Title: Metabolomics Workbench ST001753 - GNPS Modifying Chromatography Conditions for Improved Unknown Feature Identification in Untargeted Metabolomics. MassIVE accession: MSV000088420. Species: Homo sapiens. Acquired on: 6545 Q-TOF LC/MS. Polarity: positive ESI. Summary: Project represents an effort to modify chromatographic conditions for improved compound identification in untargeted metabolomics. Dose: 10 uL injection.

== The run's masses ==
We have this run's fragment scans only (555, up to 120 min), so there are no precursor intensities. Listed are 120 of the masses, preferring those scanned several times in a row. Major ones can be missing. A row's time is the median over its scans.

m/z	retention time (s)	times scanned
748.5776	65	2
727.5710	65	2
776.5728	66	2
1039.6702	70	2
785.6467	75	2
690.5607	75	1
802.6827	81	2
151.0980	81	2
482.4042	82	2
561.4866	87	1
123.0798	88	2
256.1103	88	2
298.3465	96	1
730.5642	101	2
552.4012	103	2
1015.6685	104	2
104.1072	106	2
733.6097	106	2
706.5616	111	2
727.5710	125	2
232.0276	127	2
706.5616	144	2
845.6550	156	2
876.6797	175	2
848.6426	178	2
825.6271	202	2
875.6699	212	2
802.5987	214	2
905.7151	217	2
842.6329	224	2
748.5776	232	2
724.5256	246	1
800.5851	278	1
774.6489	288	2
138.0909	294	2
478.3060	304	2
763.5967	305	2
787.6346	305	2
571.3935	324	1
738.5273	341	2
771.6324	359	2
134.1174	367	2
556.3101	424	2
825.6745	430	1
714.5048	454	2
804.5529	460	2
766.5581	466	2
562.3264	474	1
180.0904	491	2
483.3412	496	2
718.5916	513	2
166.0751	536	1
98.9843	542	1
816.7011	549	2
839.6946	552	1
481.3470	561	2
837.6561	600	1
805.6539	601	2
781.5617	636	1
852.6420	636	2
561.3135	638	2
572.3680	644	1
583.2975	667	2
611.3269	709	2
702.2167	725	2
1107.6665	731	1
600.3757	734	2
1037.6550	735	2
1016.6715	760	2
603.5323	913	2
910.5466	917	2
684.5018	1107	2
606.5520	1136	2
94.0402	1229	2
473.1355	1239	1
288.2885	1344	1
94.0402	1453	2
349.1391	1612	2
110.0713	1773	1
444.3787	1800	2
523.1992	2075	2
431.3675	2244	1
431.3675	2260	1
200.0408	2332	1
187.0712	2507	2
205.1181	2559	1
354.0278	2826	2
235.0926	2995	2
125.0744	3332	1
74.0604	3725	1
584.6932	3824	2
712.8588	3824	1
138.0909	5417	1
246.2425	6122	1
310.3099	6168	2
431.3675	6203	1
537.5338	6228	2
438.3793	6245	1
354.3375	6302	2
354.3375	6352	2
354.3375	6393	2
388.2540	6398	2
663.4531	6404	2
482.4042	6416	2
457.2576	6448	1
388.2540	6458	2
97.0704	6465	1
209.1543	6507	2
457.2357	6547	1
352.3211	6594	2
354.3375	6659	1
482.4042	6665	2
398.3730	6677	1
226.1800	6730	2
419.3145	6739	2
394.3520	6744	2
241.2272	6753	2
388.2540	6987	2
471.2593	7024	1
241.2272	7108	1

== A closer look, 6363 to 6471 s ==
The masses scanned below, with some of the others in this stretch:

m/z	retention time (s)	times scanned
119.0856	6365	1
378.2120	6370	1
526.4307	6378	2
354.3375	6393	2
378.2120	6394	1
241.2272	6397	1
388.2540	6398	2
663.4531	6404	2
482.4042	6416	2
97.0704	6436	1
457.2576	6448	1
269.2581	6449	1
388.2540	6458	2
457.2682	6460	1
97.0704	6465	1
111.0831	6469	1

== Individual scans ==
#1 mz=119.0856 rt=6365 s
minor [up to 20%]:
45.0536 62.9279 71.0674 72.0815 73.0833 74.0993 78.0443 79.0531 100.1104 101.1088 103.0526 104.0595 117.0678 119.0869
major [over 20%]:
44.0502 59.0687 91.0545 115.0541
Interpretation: The ion is C9H11+.

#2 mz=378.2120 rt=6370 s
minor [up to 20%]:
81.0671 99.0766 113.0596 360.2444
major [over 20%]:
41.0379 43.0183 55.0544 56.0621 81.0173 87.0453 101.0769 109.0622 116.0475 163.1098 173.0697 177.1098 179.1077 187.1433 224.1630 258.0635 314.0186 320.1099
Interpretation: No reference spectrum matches. No confident formula. Low-mass fragments fit 55.0544 C4H7+, 43.0183 C2H3O+, 41.0379 C3H5+.

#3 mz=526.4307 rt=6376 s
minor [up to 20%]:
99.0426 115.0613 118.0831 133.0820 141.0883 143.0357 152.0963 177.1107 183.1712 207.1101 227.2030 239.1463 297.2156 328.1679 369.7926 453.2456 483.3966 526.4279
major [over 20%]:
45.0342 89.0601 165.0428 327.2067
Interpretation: Ion formula probably C27H60NO8+. The call may need more than this one scan. Confidence 0.69.
Chance of each structure for C27H56O8 [M+NH4]+: CCCCCCCCCCCCCOCCOCCOCCOCCOCCOCCOCCO: 7%; CCCCCCCCCCCC(C)OCCOCCOCCOCCOCCOCCOCCO (in silico): 6%; CC(C)CCCCCCCCCCOCCOCCOCCOCCOCCOCCOCCO: 3%; something else: 84%
Peak assignments: 45.0342 C2H5O+; 526.4279 C27H60NO8+ precursor

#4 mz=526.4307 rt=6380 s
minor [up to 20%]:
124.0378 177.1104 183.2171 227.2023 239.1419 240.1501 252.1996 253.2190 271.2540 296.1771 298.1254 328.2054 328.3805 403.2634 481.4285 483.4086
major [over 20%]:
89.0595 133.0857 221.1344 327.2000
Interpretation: Ion formula probably C27H60NO8+. The call may need more than this one scan. Confidence 0.61.
Chance of each structure for C27H56O8 [M+NH4]+: CCCCCCCCCCCCCOCCOCCOCCOCCOCCOCCOCCO: 10%; CC(C)CCCCCCCCCCOCCOCCOCCOCCOCCOCCOCCO: 7%; something else: 83%
Peak assignments: 327.2000 C14H31O8+

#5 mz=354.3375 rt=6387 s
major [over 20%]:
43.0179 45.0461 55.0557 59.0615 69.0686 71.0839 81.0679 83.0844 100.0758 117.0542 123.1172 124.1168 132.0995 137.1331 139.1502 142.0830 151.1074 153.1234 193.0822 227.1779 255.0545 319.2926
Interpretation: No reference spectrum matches. No confident formula. Low-mass fragments fit 137.1331 C10H17+, 123.1172 C9H15+, 117.0542 C5H9O3+, 83.0844 C6H11+, 69.0686 C5H9+, 59.0615 C2H7N2+, 43.0179 C2H3O+.

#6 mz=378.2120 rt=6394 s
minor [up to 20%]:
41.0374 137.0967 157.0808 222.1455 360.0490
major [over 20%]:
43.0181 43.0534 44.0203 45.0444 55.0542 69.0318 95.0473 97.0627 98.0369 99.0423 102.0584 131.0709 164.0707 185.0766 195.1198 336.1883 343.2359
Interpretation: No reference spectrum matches. No confident formula. Low-mass fragments fit 137.0967 C9H13O+, 131.0709 C6H11O3+, 55.0542 C4H7+, 43.0534 C3H7+, 43.0181 C2H3O+, 41.0374 C3H5+.

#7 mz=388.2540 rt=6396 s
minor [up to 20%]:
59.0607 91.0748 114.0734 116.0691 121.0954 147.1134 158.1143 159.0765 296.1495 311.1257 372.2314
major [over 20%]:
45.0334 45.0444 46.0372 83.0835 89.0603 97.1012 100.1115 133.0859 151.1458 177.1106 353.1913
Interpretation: Ion formula probably C16H38NO9+. Confidence 0.58.
Peak assignments: 45.0334 C2H5O+; 89.0603 C4H9O2+; 91.0748 C4H11O2+; 97.1012 C7H13+; 133.0859 C6H13O3+; 177.1106 C8H17O4+

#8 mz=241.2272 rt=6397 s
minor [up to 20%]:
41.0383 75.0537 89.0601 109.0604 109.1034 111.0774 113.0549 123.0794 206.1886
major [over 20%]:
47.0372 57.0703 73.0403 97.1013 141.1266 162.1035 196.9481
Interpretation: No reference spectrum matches. No confident formula. Low-mass fragments fit 97.1013 C7H13+, 73.0403 C2H5N2O+, 57.0703 C4H9+, 41.0383 C3H5+.

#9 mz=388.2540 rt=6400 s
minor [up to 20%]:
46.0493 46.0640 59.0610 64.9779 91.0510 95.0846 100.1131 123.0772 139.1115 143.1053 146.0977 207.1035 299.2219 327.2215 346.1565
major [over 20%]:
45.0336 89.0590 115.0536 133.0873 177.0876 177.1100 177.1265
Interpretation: Ion formula probably C16H38NO9+. Confidence 0.58.
Peak assignments: 45.0336 C2H5O+; 89.0590 C4H9O2+; 95.0846 C7H11+; 115.0536 C9H7+; 139.1115 C9H15O+; 143.1053 C8H15O2+; 177.1265 C12H17O+

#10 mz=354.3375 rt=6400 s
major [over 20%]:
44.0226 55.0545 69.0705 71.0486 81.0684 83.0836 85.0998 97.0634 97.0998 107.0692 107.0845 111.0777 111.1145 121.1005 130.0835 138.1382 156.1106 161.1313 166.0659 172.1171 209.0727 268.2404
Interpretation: Ion formula probably C22H44NO2+.

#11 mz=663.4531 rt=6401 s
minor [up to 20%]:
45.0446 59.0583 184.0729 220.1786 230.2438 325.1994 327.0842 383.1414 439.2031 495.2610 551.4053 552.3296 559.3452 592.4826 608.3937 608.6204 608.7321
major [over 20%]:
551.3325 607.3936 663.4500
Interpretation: Ion formula probably C42H64O4P+. This scan alone may not settle the call.

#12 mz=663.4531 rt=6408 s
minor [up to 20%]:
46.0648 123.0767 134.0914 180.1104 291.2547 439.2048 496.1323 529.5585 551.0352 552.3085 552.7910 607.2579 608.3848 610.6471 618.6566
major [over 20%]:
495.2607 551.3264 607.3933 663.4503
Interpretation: [M+H]+ of C42H63O4P, probably Tris(2,4-di-tert-butylphenyl)phosphate, CC(C)(C)c1ccc(OP(=O)(Oc2ccc(C(C)(C)C)cc2C(C)(C)C)Oc2ccc(C(C)(C)C)cc2C(C)(C)C)c(C(C)(C)C)c1. This scan alone may not settle the call. Confidence 0.72.
Chance of each structure for C42H63O4P [M+H]+: Tris(2,4-di-tert-butylphenyl)phosphate, CC(C)(C)c1ccc(OP(=O)(Oc2ccc(C(C)(C)C)cc2C(C)(C)C)Oc2ccc(C(C)(C)C)cc2C(C)(C)C)c(C(C)(C)C)c1: 72%; something else: 28%
Peak assignments: 551.3264 C34H48O4P+; 607.3933 C38H56O4P+ (loss of C4H8); 663.4503 C42H64O4P+ precursor

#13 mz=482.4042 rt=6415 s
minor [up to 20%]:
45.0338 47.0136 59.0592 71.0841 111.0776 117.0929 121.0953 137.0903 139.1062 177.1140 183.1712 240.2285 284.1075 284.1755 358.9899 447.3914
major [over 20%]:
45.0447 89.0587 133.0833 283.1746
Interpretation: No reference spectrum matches. No confident formula. Low-mass fragments fit 89.0587 C4H9O2+, 59.0592 C2H7N2+, 45.0338 C2H5O+.

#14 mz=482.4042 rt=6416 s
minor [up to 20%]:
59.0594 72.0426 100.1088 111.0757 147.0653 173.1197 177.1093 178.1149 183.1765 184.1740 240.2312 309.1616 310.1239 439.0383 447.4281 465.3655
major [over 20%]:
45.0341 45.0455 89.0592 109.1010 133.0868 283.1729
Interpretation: Ion formula probably C25H56NO7+. The call may need more than this one scan. Confidence 0.68.
Chance of each structure for C25H52O7 [M+NH4]+: CCCCCCCCCCCCCOCCOCCOCCOCCOCCOCCO: 16%; CCCCCCCCCCCC(C)OCCOCCOCCOCCOCCOCCO (in silico): 3%; something else: 81%
Peak assignments: 45.0341 C2H5O+; 109.1010 C8H13+; 147.0653 C6H11O4+; 240.2312 C15H30NO+; 283.1729 C12H27O7+

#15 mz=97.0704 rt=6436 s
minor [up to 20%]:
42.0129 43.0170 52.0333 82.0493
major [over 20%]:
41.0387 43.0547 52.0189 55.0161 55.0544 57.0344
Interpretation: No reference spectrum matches. No confident formula.

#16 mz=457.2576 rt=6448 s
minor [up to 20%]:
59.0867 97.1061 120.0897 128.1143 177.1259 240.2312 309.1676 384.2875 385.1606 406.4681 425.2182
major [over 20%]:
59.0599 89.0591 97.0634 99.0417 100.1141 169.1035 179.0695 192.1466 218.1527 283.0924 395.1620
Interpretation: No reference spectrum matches. No confident formula. Low-mass fragments fit 89.0591 C4H9O2+, 59.0599 C2H7N2+.

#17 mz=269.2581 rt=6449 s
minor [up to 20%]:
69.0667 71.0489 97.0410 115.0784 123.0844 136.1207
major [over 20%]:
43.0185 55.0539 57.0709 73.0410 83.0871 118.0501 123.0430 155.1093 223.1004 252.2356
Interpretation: C16H33N2O+; most likely C16H32N2O as [M+H]+. No structure assigned.

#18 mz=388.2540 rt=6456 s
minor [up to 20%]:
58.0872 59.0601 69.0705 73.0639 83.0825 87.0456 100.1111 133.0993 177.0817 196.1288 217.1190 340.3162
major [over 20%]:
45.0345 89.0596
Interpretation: [M+NH4]+ of C16H34O9, probably Octaethylene glycol, OCCOCCOCCOCCOCCOCCOCCOCCO. Confidence 0.81.
Chance of each structure for C16H34O9 [M+NH4]+: Octaethylene glycol, OCCOCCOCCOCCOCCOCCOCCOCCO: 81%; something else: 19%
Peak assignments: 45.0345 C2H5O+; 69.0705 C5H9+; 73.0639 C4H9O+; 89.0596 C4H9O2+ (piece *CCOCCO)

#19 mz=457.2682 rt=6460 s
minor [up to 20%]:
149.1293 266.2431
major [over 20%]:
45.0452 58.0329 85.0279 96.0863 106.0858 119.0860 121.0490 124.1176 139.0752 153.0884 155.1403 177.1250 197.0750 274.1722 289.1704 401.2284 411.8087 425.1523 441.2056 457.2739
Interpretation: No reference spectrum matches. No confident formula. Low-mass fragments fit 119.0860 C9H11+, 106.0858 C4H12NO2+, 85.0279 C4H5O2+.

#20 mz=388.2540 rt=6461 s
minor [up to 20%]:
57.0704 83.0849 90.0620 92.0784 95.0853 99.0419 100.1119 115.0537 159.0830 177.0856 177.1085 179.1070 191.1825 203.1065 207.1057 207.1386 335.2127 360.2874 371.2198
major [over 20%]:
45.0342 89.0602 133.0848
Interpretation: [M+NH4]+ of C16H34O9, probably Octaethylene glycol, OCCOCCOCCOCCOCCOCCOCCOCCO. Confidence 0.82.
Chance of each structure for C16H34O9 [M+NH4]+: Octaethylene glycol, OCCOCCOCCOCCOCCOCCOCCOCCO: 82%; something else: 18%
Peak assignments: 45.0342 C2H5O+; 57.0704 C4H9+; 83.0849 C6H11+; 89.0602 C4H9O2+ (piece *CCOCCO); 95.0853 C7H11+; 115.0537 C9H7+; 133.0848 C6H13O3+ (piece *CCOCCOCCO); 179.1070 C11H15O2+; 203.1065 C13H15O2+; 207.1386 C13H19O2+

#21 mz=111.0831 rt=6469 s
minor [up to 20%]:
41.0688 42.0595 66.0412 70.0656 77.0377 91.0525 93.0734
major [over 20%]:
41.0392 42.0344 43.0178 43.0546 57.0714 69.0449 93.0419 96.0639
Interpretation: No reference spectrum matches. No confident formula. Low-mass fragments fit 41.0392 C3H5+.

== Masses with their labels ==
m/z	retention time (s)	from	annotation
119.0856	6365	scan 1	probably C9H11+
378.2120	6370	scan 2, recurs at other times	not assigned (perhaps background, or a peak's tail)
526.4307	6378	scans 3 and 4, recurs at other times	tentatively C27H60NO8+ (perhaps background, or a peak's tail)
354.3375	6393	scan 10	tentatively C22H44NO2+
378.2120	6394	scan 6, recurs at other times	not assigned (perhaps background, or a peak's tail)
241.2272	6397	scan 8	not assigned
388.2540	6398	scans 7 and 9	tentatively C16H38NO9+
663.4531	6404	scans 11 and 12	likely Tris(2,4-di-tert-butylphenyl)phosphate, C42H63O4P [M+H]+, usually a lab contaminant
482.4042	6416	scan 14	tentatively C25H56NO7+
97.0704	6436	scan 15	not assigned
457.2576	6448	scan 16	not assigned
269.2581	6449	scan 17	probably C16H32N2O [M+H]+
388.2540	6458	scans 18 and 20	likely Octaethylene glycol, C16H34O9 [M+NH4]+, usually a lab contaminant
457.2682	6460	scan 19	not assigned
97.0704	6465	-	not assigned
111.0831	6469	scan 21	not assigned